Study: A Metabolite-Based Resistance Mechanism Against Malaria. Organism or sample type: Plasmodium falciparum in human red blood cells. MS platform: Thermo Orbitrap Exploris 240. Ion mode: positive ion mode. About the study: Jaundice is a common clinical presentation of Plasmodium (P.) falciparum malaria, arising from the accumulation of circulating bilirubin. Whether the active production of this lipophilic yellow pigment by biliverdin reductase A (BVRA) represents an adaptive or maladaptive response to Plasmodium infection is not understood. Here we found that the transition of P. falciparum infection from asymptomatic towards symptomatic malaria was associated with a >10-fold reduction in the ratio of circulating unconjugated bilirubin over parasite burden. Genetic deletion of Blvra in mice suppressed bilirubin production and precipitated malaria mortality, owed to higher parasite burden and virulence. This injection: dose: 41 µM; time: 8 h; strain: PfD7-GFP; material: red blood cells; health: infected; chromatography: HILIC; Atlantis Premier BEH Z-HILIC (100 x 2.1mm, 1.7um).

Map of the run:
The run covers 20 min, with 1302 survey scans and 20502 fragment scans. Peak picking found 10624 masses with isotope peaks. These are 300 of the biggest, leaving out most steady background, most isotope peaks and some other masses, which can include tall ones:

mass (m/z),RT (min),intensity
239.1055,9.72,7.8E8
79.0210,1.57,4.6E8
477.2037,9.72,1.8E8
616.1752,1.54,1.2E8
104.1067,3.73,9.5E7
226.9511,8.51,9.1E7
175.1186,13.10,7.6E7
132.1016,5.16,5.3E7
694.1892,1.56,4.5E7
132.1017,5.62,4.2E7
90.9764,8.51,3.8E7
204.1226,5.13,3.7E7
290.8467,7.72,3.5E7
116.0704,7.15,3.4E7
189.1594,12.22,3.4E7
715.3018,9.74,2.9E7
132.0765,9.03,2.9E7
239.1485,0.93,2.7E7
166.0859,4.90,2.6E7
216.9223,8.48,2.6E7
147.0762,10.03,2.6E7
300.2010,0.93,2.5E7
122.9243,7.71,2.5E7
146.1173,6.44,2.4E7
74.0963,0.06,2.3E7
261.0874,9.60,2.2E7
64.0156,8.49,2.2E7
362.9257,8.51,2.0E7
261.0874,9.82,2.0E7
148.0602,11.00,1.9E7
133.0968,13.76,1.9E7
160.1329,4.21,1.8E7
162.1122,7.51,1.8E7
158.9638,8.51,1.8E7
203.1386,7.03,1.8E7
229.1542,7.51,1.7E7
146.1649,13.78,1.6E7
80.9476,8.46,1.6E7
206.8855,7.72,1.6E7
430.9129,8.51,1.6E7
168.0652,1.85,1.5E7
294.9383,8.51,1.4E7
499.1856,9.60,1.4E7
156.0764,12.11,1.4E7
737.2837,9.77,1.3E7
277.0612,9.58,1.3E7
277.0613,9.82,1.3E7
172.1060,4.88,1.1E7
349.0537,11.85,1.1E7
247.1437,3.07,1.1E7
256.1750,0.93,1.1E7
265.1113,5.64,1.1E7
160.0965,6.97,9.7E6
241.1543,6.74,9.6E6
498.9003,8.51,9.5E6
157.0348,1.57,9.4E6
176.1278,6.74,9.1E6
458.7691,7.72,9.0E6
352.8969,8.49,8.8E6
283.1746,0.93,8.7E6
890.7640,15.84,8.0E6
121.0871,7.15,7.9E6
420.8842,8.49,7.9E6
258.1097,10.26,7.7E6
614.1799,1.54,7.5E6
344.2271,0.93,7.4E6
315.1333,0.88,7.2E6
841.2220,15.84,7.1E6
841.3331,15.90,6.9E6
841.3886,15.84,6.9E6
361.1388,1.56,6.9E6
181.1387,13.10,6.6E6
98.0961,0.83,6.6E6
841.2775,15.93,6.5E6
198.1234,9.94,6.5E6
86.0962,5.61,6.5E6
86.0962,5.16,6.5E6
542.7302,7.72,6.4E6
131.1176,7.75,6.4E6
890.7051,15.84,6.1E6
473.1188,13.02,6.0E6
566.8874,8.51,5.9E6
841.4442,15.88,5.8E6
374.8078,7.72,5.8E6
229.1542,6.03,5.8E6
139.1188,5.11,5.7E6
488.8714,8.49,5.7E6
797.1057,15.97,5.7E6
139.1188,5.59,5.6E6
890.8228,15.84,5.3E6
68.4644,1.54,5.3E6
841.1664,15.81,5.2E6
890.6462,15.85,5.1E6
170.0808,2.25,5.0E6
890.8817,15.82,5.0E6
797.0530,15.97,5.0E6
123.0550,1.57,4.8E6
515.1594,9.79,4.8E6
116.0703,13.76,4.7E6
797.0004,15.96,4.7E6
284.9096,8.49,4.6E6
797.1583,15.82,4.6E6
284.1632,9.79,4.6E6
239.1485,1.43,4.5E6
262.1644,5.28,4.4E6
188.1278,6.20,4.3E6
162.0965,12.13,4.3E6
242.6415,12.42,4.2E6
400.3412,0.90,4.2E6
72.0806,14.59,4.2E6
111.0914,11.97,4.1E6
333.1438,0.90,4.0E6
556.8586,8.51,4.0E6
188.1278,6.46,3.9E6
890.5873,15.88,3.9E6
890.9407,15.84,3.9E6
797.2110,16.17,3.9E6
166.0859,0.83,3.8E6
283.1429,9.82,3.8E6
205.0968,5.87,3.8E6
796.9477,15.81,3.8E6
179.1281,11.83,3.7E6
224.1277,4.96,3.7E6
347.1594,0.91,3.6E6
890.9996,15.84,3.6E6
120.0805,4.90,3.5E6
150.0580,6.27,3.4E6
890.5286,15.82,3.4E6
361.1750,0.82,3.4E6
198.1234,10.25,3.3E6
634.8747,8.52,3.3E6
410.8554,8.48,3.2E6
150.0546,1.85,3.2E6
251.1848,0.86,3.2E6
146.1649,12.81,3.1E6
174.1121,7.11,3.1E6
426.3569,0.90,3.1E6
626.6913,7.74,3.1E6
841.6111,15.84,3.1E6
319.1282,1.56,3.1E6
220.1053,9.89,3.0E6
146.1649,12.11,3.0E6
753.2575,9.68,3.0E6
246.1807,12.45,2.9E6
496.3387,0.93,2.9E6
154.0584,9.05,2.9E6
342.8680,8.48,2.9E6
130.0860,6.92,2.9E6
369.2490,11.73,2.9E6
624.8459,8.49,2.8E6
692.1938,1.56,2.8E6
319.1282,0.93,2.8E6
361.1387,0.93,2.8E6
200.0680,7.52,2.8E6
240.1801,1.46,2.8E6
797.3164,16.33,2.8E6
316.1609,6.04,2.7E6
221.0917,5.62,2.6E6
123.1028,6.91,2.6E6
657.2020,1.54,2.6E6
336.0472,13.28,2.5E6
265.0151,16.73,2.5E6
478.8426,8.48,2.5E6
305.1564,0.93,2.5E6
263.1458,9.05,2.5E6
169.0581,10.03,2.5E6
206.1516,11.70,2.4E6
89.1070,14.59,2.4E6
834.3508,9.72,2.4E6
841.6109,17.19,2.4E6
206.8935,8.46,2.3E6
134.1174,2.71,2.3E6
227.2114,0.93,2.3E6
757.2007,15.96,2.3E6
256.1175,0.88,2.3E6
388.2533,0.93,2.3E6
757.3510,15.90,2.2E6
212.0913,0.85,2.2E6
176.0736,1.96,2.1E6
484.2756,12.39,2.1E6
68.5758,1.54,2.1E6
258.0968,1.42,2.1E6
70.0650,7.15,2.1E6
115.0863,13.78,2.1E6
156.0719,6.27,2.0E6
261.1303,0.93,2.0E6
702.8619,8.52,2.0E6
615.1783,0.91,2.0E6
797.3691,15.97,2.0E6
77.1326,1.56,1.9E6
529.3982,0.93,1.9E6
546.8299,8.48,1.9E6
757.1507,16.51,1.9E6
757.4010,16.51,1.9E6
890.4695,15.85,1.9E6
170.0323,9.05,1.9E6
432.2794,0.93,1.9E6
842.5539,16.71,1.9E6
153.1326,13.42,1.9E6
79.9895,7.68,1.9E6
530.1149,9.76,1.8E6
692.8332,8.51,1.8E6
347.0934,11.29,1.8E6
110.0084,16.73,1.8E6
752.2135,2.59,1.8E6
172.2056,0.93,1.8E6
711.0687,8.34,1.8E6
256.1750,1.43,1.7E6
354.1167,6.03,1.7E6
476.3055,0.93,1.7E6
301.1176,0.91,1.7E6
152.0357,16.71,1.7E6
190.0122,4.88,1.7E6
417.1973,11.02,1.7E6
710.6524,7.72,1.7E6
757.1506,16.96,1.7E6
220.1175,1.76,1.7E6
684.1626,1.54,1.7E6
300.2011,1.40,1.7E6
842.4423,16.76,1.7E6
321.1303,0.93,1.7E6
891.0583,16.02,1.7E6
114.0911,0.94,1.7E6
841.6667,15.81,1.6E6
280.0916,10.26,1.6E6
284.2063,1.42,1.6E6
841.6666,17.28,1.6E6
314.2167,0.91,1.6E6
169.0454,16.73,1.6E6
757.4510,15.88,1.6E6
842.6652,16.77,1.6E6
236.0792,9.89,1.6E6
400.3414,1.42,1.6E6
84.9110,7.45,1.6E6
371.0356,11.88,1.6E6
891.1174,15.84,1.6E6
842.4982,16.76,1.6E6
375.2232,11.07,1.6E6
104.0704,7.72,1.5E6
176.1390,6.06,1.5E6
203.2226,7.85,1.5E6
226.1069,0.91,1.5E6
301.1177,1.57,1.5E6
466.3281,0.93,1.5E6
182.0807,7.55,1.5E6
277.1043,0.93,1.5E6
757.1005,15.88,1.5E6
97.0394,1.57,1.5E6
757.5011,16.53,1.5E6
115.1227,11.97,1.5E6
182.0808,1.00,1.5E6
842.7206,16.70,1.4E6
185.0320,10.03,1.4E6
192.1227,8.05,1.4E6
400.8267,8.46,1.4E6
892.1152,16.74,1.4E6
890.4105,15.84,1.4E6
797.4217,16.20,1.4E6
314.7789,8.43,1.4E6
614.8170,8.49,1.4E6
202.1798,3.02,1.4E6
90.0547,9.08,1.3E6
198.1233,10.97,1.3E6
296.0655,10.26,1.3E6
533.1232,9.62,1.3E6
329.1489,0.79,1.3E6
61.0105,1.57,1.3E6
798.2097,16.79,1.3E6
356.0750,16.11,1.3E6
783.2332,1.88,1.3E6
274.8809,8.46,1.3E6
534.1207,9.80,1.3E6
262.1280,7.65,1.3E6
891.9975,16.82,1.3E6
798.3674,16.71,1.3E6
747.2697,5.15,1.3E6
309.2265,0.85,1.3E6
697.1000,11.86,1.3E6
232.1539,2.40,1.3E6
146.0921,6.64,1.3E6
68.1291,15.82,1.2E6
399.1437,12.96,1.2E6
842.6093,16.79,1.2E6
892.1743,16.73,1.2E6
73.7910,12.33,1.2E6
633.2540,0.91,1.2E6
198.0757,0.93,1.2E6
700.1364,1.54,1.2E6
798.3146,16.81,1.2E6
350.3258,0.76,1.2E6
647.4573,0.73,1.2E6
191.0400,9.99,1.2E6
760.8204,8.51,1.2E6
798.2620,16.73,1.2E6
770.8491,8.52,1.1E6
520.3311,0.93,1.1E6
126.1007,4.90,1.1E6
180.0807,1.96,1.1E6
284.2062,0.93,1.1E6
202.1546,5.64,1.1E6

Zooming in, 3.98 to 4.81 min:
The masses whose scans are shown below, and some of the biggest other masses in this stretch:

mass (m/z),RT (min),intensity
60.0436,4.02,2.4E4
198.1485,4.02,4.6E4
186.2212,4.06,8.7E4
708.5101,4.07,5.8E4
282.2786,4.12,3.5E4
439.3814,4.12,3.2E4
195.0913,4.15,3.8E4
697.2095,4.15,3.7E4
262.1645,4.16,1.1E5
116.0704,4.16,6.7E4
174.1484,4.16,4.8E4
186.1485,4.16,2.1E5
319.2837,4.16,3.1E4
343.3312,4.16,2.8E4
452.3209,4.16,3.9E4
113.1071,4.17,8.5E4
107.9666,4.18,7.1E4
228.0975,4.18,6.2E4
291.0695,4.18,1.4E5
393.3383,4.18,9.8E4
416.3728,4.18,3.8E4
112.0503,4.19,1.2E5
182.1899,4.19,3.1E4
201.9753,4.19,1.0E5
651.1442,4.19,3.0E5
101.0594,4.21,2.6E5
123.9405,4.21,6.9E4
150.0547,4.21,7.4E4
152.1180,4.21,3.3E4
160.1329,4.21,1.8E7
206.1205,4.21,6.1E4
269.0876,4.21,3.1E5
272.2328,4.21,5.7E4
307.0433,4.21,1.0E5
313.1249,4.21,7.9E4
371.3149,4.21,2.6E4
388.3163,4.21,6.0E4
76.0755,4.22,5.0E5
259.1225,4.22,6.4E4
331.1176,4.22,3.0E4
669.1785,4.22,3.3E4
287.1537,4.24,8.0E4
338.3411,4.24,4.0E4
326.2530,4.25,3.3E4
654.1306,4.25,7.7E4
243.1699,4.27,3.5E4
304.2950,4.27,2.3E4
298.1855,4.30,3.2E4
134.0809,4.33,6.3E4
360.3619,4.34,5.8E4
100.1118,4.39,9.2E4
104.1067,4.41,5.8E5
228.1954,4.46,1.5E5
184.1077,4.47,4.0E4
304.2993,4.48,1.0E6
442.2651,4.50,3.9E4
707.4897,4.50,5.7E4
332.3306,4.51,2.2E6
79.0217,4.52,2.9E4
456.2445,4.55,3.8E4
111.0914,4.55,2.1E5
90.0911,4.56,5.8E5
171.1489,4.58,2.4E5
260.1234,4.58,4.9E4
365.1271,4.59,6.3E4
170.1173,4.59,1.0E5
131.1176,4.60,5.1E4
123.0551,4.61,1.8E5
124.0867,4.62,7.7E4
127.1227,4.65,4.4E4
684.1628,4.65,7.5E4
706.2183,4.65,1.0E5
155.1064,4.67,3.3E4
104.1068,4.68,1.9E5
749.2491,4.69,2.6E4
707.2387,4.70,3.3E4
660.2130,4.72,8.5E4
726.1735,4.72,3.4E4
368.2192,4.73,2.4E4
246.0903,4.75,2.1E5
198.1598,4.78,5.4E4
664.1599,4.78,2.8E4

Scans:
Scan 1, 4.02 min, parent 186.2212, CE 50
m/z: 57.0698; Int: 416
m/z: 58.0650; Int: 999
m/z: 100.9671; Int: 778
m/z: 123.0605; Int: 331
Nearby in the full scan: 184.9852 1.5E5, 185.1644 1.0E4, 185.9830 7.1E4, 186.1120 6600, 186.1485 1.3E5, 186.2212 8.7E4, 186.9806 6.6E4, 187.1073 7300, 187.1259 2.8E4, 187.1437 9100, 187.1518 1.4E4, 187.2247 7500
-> Ion formula C12H28N+; adduct and structure open. (p = 0.99). Class: Organonitrogen compounds.
Assigned peaks: 58.0650 C3H8N+ | 57.0698 C4H9+

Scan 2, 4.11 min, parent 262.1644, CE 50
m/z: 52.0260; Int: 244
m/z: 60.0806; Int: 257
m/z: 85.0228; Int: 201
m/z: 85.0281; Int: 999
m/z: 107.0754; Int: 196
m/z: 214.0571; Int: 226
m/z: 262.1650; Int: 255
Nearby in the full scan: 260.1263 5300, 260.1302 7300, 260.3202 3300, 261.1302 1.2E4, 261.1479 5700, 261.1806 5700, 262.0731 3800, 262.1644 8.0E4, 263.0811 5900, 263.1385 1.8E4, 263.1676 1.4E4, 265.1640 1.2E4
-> Level 3: CAR 5:0;O | C12H23NO5 | [M+H]+.
Assigned peaks: 262.1650 precursor | 85.0281 C4H5O2+ | 60.0806 C3H10N+

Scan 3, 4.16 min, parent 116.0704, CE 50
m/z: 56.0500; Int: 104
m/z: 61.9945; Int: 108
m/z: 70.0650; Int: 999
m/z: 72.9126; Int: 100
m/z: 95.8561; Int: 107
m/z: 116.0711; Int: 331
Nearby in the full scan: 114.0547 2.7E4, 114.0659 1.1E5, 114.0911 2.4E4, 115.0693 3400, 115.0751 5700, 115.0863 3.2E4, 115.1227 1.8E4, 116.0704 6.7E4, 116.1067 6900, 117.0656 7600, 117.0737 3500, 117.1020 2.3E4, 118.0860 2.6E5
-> Ion formula C5H10NO2+; adduct and structure open. (p = 1.00). Class: Carboxylic acids and derivatives.
Possible structures for C5H9NO2 [M+H]+ (probability): 1-methylazetidine-2-carboxylic acid, CN1CCC1C(=O)O (37%) | not listed (63%)
Assigned peaks: 116.0711 precursor | 70.0650 C4H8N+ | 56.0500 C3H6N+

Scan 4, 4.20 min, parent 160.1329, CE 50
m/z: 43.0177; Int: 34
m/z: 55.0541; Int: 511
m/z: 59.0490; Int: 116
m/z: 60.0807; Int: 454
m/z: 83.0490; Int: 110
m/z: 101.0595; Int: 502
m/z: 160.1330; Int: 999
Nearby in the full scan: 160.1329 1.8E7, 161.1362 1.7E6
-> Ion formula C8H18NO2+; adduct and structure open. (p = 1.00).
Assigned peaks: 160.1330 precursor | 101.0595 C5H9O2+ | 83.0490 C5H7O+ | 60.0807 C3H10N+ | 59.0490 C3H7O+ | 55.0541 C4H7+ | 43.0177 C2H3O+

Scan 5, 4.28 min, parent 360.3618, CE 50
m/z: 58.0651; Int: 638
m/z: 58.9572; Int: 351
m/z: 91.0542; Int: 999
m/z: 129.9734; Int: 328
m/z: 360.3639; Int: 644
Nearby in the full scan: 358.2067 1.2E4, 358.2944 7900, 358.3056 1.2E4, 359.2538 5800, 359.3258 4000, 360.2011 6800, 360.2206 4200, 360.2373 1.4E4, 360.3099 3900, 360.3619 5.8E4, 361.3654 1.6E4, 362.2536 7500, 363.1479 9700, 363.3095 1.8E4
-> Ion formula C25H46N+; adduct and structure open. (p = 1.00). Class: Benzene and substituted derivatives.
Assigned peaks: 360.3639 precursor | 91.0542 C7H7+ | 58.0651 C3H8N+

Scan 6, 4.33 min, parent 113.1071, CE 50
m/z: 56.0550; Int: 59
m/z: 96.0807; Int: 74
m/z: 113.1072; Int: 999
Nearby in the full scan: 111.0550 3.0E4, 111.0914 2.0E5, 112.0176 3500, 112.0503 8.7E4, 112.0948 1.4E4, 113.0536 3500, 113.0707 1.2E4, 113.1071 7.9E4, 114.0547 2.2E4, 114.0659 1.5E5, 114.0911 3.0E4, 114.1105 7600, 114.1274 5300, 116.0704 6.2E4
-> Ion formula C6H13N2+; adduct and structure open. This ion alone may not settle the call. (p = 0.97).
Assigned peaks: 113.1072 precursor | 96.0807 C6H10N+

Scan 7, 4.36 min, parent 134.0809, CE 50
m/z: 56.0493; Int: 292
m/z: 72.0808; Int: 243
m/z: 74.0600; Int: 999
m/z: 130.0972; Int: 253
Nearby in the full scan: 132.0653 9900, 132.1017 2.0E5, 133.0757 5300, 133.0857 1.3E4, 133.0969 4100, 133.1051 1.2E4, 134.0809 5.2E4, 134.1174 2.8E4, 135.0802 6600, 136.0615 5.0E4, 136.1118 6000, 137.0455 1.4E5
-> Likely formula C5H11NO3 ([M+H]+, ion C5H12NO3+). (p = 0.97). Class: Carboxylic acids and derivatives.
Assigned peaks: 74.0600 C3H8NO+ | 72.0808 C4H10N+ | 56.0493 C3H6N+

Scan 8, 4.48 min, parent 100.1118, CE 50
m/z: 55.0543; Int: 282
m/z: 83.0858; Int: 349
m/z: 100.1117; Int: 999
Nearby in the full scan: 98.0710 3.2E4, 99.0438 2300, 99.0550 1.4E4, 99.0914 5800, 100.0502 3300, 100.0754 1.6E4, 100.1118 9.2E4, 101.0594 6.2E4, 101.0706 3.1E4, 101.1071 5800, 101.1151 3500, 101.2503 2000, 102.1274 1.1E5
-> Ion formula C6H14N+; adduct and structure open. (p = 1.00).
Assigned peaks: 100.1117 precursor | 83.0858 C6H11+ | 55.0543 C4H7+

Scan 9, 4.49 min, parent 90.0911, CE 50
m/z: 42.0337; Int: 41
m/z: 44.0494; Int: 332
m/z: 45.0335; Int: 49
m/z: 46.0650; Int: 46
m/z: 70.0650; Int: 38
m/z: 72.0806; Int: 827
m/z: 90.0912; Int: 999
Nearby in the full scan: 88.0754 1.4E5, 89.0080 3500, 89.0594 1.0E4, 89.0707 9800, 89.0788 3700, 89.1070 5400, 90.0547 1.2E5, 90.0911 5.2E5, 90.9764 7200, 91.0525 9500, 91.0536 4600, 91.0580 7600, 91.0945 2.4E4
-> Likely formula C4H11NO ([M+H]+, ion C4H12NO+). (p = 0.94).
Possible structures for C4H11NO [M+H]+ (probability): Dimethylethanolamine, CN(C)CCO (40%) | 4-Amino-1-butanol, NCCCCO (9%) | 3-aminobutan-2-ol, CC(N)C(C)O (4%) | not listed (47%)
Assigned peaks: 90.0912 precursor | 72.0806 C4H10N+ | 46.0650 C2H8N+ | 45.0335 C2H5O+ | 44.0494 C2H6N+ | 42.0337 C2H4N+

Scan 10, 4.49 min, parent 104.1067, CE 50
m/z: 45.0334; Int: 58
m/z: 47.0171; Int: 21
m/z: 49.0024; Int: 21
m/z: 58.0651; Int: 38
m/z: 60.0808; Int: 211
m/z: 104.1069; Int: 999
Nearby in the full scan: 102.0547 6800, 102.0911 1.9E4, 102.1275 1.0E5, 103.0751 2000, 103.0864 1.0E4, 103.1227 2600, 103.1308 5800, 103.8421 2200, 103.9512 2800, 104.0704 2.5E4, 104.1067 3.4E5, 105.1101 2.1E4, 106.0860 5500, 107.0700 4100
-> Ion formula C5H14NO+; adduct and structure open. (p = 1.00). Class: Organonitrogen compounds.
Assigned peaks: 104.1069 precursor | 60.0808 C3H10N+ | 58.0651 C3H8N+ | 45.0334 C2H5O+

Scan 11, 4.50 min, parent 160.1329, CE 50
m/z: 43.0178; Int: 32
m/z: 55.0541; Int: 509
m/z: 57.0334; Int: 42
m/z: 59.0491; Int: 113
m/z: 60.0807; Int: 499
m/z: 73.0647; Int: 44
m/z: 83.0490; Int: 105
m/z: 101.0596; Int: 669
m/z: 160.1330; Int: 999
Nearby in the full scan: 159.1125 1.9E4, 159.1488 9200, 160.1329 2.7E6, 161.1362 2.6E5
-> Ion formula C8H18NO2+; adduct and structure open. (p = 1.00).
Assigned peaks: 160.1330 precursor | 101.0596 C5H9O2+ | 83.0490 C5H7O+ | 73.0647 C4H9O+ | 60.0807 C3H10N+ | 59.0491 C3H7O+ | 57.0334 C3H5O+ | 55.0541 C4H7+ | 43.0178 C2H3O+

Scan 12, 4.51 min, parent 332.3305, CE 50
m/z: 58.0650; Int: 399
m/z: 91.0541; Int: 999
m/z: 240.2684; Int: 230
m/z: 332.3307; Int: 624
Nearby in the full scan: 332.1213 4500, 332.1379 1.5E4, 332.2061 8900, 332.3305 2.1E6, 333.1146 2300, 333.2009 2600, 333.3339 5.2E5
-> Benzyl-dimethyl-tetradecylammonium, CCCCCCCCCCCCCC[N+](C)(C)Cc1ccccc1 or a close isomer (C23H42N, [M]+). (p = 0.96). Class: Benzene and substituted derivatives.
Assigned peaks: 332.3307 precursor | 240.2684 C16H34N+ | 91.0541 C7H7+ | 58.0650 C3H8N+

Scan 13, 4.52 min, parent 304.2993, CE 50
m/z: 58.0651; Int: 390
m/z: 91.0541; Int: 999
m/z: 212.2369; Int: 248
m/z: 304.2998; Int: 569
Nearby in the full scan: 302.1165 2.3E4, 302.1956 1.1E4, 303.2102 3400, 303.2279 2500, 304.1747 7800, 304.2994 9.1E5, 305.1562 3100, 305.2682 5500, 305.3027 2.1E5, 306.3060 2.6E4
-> Benzododecinium, CCCCCCCCCCCC[N+](C)(C)Cc1ccccc1 or a close isomer (C21H38N, [M]+). (p = 0.97). Class: Benzene and substituted derivatives.
Assigned peaks: 304.2998 precursor | 212.2369 C14H30N+ | 91.0541 C7H7+ | 58.0651 C3H8N+

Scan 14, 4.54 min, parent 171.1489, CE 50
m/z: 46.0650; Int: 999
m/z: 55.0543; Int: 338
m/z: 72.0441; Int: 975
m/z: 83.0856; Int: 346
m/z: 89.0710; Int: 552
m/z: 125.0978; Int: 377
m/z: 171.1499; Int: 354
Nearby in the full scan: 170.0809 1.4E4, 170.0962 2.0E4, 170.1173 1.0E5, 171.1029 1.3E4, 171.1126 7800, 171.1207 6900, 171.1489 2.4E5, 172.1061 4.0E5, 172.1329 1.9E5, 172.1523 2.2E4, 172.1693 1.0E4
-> C9H18N2O, seen as [M+H]+; assigned to 3-Cyclohexyl-1,1-dimethylurea, CN(C)C(=O)NC1CCCCC1. (p = 0.92). Class: Organic carbonic acids and derivatives.
Possible structures for C9H18N2O [M+H]+ (probability): 3-Cyclohexyl-1,1-dimethylurea, CN(C)C(=O)NC1CCCCC1 (92%) | not listed (8%)
Assigned peaks: 171.1499 precursor | 89.0710 C3H9N2O+ | 83.0856 C6H11+ (piece *C1CCCCC1) | 72.0441 C3H6NO+ | 55.0543 C4H7+ | 46.0650 C2H8N+

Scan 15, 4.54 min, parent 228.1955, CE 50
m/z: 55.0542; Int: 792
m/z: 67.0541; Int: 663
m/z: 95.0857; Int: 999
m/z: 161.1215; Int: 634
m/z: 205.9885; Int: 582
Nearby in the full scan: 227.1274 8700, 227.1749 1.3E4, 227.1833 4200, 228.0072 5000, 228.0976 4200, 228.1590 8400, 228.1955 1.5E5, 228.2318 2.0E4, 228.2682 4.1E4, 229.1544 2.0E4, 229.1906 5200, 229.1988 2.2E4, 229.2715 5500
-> Ion formula C13H26NO2+; adduct and structure open. (p = 0.99).
Assigned peaks: 95.0857 C7H11+ | 67.0541 C5H7+ | 55.0542 C4H7+

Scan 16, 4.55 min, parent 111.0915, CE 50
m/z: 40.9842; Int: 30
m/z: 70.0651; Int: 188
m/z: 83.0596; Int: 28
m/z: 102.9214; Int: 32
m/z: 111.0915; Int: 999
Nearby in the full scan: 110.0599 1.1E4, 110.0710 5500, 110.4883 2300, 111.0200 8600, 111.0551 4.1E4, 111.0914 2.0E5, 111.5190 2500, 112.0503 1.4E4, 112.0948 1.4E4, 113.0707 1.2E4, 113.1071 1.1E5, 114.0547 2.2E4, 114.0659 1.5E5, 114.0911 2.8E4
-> Ion formula C6H11N2+; adduct and structure open. (p = 0.99).
Assigned peaks: 111.0915 precursor | 83.0596 C4H7N2+ | 70.0651 C4H8N+

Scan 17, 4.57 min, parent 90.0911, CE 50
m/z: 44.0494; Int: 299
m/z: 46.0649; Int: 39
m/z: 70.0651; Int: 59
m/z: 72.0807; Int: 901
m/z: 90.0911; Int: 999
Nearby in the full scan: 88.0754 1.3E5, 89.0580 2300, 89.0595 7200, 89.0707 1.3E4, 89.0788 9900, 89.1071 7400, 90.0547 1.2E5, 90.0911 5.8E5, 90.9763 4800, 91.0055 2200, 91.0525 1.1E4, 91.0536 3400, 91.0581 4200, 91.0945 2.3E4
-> Likely formula C4H11NO ([M+H]+, ion C4H12NO+). (p = 1.00). Class: Organonitrogen compounds.
Possible structures for C4H11NO [M+H]+ (probability): 2-(ethylamino)ethanol, CCNCCO (27%) | Dimethylethanolamine, CN(C)CCO (27%) | not listed (46%)
Assigned peaks: 90.0911 precursor | 72.0807 C4H10N+ | 46.0649 C2H8N+ | 44.0494 C2H6N+

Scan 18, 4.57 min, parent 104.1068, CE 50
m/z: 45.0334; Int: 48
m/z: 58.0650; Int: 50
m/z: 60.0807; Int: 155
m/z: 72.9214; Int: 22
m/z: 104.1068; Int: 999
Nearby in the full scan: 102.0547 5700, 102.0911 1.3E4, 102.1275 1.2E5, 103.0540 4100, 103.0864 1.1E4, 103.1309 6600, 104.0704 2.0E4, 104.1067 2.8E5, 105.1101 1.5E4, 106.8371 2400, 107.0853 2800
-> Ion formula C5H14NO+; adduct and structure open. (p = 1.00). Class: Organonitrogen compounds.
Assigned peaks: 104.1068 precursor | 60.0807 C3H10N+ | 58.0650 C3H8N+ | 45.0334 C2H5O+

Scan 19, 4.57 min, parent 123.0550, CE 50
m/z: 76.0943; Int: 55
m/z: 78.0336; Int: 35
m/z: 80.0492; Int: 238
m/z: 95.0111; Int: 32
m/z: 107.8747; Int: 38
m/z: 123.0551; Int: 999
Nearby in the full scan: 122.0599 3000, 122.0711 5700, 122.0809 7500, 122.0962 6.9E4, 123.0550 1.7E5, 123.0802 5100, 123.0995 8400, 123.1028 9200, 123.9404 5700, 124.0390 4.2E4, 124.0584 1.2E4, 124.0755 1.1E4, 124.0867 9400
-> Likely formula C6H6N2O ([M+H]+, ion C6H7N2O+). (p = 0.91).
Possible structures for C6H6N2O [M+H]+ (probability): Nicotinamide, NC(=O)c1cccnc1 (37%) | Isonicotinamide, NC(=O)c1ccncc1 (6%) | not listed (57%)
Assigned peaks: 123.0551 precursor | 80.0492 C5H6N+ | 78.0336 C5H4N+

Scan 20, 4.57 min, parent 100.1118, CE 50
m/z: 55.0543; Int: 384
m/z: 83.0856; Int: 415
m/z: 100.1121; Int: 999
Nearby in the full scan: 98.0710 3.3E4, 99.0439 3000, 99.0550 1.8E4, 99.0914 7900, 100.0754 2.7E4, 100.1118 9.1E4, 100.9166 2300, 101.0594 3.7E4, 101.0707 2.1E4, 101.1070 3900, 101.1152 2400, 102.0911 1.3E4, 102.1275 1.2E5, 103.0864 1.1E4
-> Ion formula C6H14N+; adduct and structure open. (p = 1.00).
Assigned peaks: 100.1121 precursor | 83.0856 C6H11+ | 55.0543 C4H7+

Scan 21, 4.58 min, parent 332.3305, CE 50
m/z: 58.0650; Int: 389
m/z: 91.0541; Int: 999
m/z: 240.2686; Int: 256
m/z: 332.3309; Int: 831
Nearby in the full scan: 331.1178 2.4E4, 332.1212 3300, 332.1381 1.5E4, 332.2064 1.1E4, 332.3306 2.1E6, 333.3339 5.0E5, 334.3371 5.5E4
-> Ion formula C23H42N+; adduct and structure open. (p = 1.00). Class: Benzene and substituted derivatives.
Assigned peaks: 332.3309 precursor | 240.2686 C16H34N+ | 91.0541 C7H7+ | 58.0650 C3H8N+

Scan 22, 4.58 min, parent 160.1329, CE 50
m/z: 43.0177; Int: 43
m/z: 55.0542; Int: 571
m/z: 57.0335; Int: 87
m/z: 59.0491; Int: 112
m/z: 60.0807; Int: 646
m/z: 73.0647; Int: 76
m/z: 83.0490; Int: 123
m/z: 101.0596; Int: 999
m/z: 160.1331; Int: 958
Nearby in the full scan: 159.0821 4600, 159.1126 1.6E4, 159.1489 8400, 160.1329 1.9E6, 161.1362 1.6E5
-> Ion formula C8H18NO2+; adduct and structure open. (p = 1.00).
Assigned peaks: 160.1331 precursor | 101.0596 C5H9O2+ | 83.0490 C5H7O+ | 73.0647 C4H9O+ | 60.0807 C3H10N+ | 59.0491 C3H7O+ | 57.0335 C3H5O+ | 55.0542 C4H7+ | 43.0177 C2H3O+

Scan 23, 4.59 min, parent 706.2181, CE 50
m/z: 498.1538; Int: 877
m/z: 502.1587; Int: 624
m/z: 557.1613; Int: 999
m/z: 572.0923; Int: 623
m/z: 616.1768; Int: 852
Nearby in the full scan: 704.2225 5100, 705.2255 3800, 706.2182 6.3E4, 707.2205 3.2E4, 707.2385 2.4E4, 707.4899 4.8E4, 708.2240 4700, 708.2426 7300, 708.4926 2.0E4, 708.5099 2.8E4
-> Formula C30H34F2N7O9P ([M+H]+), rings plus double bonds: 17. No structure assigned.
Assigned peaks: 616.1768 C28H29F2N5O7P+

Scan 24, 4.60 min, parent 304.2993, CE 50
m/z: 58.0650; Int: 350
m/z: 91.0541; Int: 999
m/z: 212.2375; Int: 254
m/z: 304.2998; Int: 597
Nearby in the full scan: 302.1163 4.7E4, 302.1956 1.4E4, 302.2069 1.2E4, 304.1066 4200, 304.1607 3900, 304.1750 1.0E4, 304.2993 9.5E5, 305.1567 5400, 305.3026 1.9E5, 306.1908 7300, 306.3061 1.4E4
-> Ion formula C21H38N+; adduct and structure open. (p = 1.00). Class: Benzene and substituted derivatives.
Assigned peaks: 304.2998 precursor | 212.2375 C14H30N+ | 91.0541 C7H7+ | 58.0650 C3H8N+

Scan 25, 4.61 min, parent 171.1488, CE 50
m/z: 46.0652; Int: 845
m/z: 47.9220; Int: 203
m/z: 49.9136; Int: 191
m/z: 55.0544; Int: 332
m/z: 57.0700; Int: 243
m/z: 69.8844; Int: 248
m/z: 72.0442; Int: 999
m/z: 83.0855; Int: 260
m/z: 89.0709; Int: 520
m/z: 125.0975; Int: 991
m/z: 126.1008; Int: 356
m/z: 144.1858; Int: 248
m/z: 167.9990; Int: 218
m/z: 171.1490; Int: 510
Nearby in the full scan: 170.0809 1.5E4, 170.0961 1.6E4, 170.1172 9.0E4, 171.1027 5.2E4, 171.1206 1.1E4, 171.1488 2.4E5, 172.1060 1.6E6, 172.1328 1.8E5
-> Likely formula C9H18N2O ([M+H]+, ion C9H19N2O+). (p = 0.97). Class: Organic carbonic acids and derivatives.
Possible structures for C9H18N2O [M+H]+ (probability): 3-Cyclohexyl-1,1-dimethylurea, CN(C)C(=O)NC1CCCCC1 (33%) | not listed (67%)
Assigned peaks: 171.1490 precursor | 89.0709 C3H9N2O+ | 83.0855 C6H11+ | 72.0442 C3H6NO+ | 57.0700 C4H9+ | 55.0544 C4H7+ | 46.0652 C2H8N+

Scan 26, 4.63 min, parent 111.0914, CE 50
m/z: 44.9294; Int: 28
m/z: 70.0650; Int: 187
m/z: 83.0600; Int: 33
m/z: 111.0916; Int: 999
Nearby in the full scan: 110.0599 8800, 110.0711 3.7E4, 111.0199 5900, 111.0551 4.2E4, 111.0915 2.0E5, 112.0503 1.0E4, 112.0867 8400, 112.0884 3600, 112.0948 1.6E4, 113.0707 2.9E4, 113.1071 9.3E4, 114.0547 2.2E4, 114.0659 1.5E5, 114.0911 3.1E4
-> Ion formula C6H11N2+; adduct and structure open. (p = 1.00).
Assigned peaks: 111.0916 precursor | 83.0600 C4H7N2+ | 70.0650 C4H8N+

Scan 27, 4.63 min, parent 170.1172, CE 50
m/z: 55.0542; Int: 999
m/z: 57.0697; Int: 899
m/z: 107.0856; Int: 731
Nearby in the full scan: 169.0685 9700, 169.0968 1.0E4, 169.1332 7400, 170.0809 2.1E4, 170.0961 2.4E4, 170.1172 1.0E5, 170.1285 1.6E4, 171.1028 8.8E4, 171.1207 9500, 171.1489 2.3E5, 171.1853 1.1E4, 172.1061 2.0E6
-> Ion formula C9H16NO2+; adduct and structure open. (p = 0.99).
Assigned peaks: 107.0856 C8H11+ | 57.0697 C4H9+ | 55.0542 C4H7+

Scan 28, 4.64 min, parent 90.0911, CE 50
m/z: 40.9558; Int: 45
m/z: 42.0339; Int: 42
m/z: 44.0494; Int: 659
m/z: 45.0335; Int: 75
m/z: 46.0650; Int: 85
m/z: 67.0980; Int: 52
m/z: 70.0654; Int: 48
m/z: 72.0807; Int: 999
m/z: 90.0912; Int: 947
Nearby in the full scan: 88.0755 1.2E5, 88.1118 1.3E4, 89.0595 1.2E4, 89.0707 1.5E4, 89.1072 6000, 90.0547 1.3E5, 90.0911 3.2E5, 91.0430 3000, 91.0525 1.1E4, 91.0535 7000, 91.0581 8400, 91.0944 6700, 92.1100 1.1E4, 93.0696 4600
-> Likely formula C4H11NO ([M+H]+, ion C4H12NO+). (p = 0.92).
Possible structures for C4H11NO [M+H]+ (probability): Dimethylethanolamine, CN(C)CCO (40%) | 4-Amino-1-butanol, NCCCCO (9%) | 3-aminobutan-2-ol, CC(N)C(C)O (4%) | not listed (47%)
Assigned peaks: 90.0912 precursor | 72.0807 C4H10N+ | 46.0650 C2H8N+ | 45.0335 C2H5O+ | 44.0494 C2H6N+ | 42.0339 C2H4N+

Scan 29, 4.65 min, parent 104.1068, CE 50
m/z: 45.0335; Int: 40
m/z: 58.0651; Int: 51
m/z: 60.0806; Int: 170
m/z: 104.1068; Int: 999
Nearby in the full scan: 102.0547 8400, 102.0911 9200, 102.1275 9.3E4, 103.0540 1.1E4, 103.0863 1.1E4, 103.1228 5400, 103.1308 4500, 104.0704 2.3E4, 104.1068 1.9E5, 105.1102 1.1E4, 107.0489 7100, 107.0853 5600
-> C5H14NO, seen as [M]+; assigned to Choline, C[N+](C)(C)CCO. (p = 0.94). Class: Organonitrogen compounds.
Possible structures for C5H14NO [M]+ (probability): Choline, C[N+](C)(C)CCO (94%) | not listed (6%)
Assigned peaks: 104.1068 precursor | 60.0806 C3H10N+ protonated trimethylamine | 58.0651 C3H8N+ dimethyliminium | 45.0335 C2H5O+

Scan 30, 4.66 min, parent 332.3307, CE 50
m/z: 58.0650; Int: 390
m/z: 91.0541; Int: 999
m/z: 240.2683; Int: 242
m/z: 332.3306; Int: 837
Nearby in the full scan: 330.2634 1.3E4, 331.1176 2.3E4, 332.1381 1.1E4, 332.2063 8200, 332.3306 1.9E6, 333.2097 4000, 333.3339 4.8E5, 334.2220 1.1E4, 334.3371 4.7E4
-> Benzyl-dimethyl-tetradecylammonium, CCCCCCCCCCCCCC[N+](C)(C)Cc1ccccc1 or a close isomer (C23H42N, [M]+). (p = 0.97). Class: Benzene and substituted derivatives.
Assigned peaks: 332.3306 precursor | 240.2683 C16H34N+ | 91.0541 C7H7+ | 58.0650 C3H8N+

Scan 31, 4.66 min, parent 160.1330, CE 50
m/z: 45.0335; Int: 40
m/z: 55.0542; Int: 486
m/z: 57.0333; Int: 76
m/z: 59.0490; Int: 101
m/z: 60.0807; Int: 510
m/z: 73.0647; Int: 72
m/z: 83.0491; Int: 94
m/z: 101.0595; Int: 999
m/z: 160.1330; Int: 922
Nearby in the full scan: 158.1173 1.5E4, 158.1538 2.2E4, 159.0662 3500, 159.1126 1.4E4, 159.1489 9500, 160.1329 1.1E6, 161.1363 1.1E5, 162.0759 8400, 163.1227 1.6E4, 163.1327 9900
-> Ion formula C8H18NO2+; adduct and structure open. (p = 1.00).
Assigned peaks: 160.1330 precursor | 101.0595 C5H9O2+ | 83.0491 C5H7O+ | 73.0647 C4H9O+ | 60.0807 C3H10N+ | 59.0490 C3H7O+ | 57.0333 C3H5O+ | 55.0542 C4H7+ | 45.0335 C2H5O+

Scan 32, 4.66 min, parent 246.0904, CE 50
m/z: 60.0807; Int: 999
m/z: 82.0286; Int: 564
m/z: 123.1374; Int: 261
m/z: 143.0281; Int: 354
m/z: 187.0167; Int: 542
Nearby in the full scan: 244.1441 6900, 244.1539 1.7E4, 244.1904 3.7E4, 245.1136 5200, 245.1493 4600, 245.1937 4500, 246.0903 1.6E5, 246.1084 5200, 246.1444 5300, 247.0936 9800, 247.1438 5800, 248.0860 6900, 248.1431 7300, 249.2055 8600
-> Ion formula C9H16N3O3S+; adduct and structure open. (p = 0.99).
Possible structures for C9H15N3O3S [M+H]+ (probability): C[N+](C)(C)C(C(=O)[O-])C(O)c1c[nH]c(=S)[nH]1 (12%) | not listed (88%)
Assigned peaks: 187.0167 C6H7N2O3S+ | 143.0281 C5H7N2OS+ | 82.0286 C4H4NO+ | 60.0807 C3H10N+

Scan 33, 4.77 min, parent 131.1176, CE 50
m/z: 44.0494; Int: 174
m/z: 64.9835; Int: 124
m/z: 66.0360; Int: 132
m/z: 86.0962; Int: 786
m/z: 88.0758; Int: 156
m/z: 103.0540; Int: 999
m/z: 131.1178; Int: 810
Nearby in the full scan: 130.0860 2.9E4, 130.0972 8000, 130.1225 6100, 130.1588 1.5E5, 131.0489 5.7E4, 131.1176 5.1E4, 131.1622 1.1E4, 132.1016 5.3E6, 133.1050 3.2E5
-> Likely formula C6H14N2O ([M+H]+, ion C6H15N2O+). The spectrum may be mixed.

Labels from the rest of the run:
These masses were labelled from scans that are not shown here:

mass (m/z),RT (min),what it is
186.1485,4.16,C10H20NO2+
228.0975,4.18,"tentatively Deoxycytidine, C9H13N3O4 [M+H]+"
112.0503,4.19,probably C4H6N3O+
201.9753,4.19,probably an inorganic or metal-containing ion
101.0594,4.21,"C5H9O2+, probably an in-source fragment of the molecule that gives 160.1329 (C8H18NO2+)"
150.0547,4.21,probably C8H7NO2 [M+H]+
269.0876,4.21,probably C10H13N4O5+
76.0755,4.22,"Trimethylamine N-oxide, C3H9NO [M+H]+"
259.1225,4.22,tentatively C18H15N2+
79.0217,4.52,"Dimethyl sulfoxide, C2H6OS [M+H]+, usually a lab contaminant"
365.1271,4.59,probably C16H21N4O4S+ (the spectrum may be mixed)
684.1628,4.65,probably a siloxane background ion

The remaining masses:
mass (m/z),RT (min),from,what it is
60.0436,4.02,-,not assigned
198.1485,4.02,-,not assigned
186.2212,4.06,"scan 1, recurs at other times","C12H28N+ (perhaps background, or a peak's tail)"
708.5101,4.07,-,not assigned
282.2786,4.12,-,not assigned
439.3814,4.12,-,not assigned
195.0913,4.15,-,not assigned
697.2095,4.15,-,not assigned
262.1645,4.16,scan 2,"CAR 5:0;O, C12H23NO5 [M+H]+"
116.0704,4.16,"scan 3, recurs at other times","C5H10NO2+ (perhaps background, or a peak's tail)"
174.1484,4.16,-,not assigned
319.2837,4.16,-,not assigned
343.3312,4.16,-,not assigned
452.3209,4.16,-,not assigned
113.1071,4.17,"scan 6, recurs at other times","probably C6H13N2+ (perhaps background, or a peak's tail)"
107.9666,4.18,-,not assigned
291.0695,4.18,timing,probably [M+Na]+ of the molecule that gives 269.0876 (C10H12N4O5)
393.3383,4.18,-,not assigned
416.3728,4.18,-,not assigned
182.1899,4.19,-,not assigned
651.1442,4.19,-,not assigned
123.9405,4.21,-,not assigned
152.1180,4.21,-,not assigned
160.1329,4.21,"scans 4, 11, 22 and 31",C8H18NO2+
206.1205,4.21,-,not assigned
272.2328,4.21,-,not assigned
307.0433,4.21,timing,probably [M+K]+ of the molecule that gives 269.0876 (C10H12N4O5)
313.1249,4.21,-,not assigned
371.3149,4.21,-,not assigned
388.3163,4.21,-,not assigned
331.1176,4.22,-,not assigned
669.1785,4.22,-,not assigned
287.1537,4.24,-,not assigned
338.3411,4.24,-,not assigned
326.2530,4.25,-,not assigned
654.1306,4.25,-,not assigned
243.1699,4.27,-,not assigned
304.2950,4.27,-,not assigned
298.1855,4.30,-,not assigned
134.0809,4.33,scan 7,probably C5H11NO3 [M+H]+
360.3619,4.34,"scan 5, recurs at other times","C25H46N+ (perhaps background, or a peak's tail)"
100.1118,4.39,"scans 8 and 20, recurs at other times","C6H14N+ (perhaps background, or a peak's tail)"
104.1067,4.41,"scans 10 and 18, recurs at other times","C5H14NO+ (perhaps background, or a peak's tail)"
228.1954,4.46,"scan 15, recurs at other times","C13H26NO2+ (perhaps background, or a peak's tail)"
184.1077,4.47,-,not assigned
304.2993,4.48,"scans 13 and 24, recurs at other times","Benzododecinium or an isomer, C21H38N [M]+, usually a lab contaminant (perhaps background, or a peak's tail)"
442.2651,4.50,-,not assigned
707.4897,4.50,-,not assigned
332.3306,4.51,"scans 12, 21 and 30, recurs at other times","Benzyl-dimethyl-tetradecylammonium or an isomer, C23H42N [M]+, usually a lab contaminant (perhaps background, or a peak's tail)"
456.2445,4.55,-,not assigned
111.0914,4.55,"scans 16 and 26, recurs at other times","C6H11N2+ (perhaps background, or a peak's tail)"
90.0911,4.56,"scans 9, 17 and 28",probably C4H11NO [M+H]+
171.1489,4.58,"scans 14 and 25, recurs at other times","3-Cyclohexyl-1,1-dimethylurea, C9H18N2O [M+H]+ (perhaps background, or a peak's tail)"
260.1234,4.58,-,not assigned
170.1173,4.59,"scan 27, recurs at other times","C9H16NO2+ (perhaps background, or a peak's tail)"
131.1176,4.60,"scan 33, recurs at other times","probably C6H14N2O [M+H]+ (the spectrum may be mixed) (perhaps background, or a peak's tail)"
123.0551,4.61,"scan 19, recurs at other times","probably C6H6N2O [M+H]+ (perhaps background, or a peak's tail)"
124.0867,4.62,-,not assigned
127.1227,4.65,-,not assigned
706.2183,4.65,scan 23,probably C30H34F2N7O9P [M+H]+
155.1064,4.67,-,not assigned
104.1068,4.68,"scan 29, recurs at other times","Choline, C5H14NO [M]+ (perhaps background, or a peak's tail)"
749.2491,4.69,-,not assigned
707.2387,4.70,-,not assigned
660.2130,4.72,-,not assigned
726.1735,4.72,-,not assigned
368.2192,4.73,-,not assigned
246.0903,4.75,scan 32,C9H16N3O3S+
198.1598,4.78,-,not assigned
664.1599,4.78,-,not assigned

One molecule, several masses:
- At 4.21 min, 3 masses probably come from one molecule, C10H12N4O5: 269.0876 [M+H]+, 291.0695 [M+Na]+ and 307.0433 [M+K]+.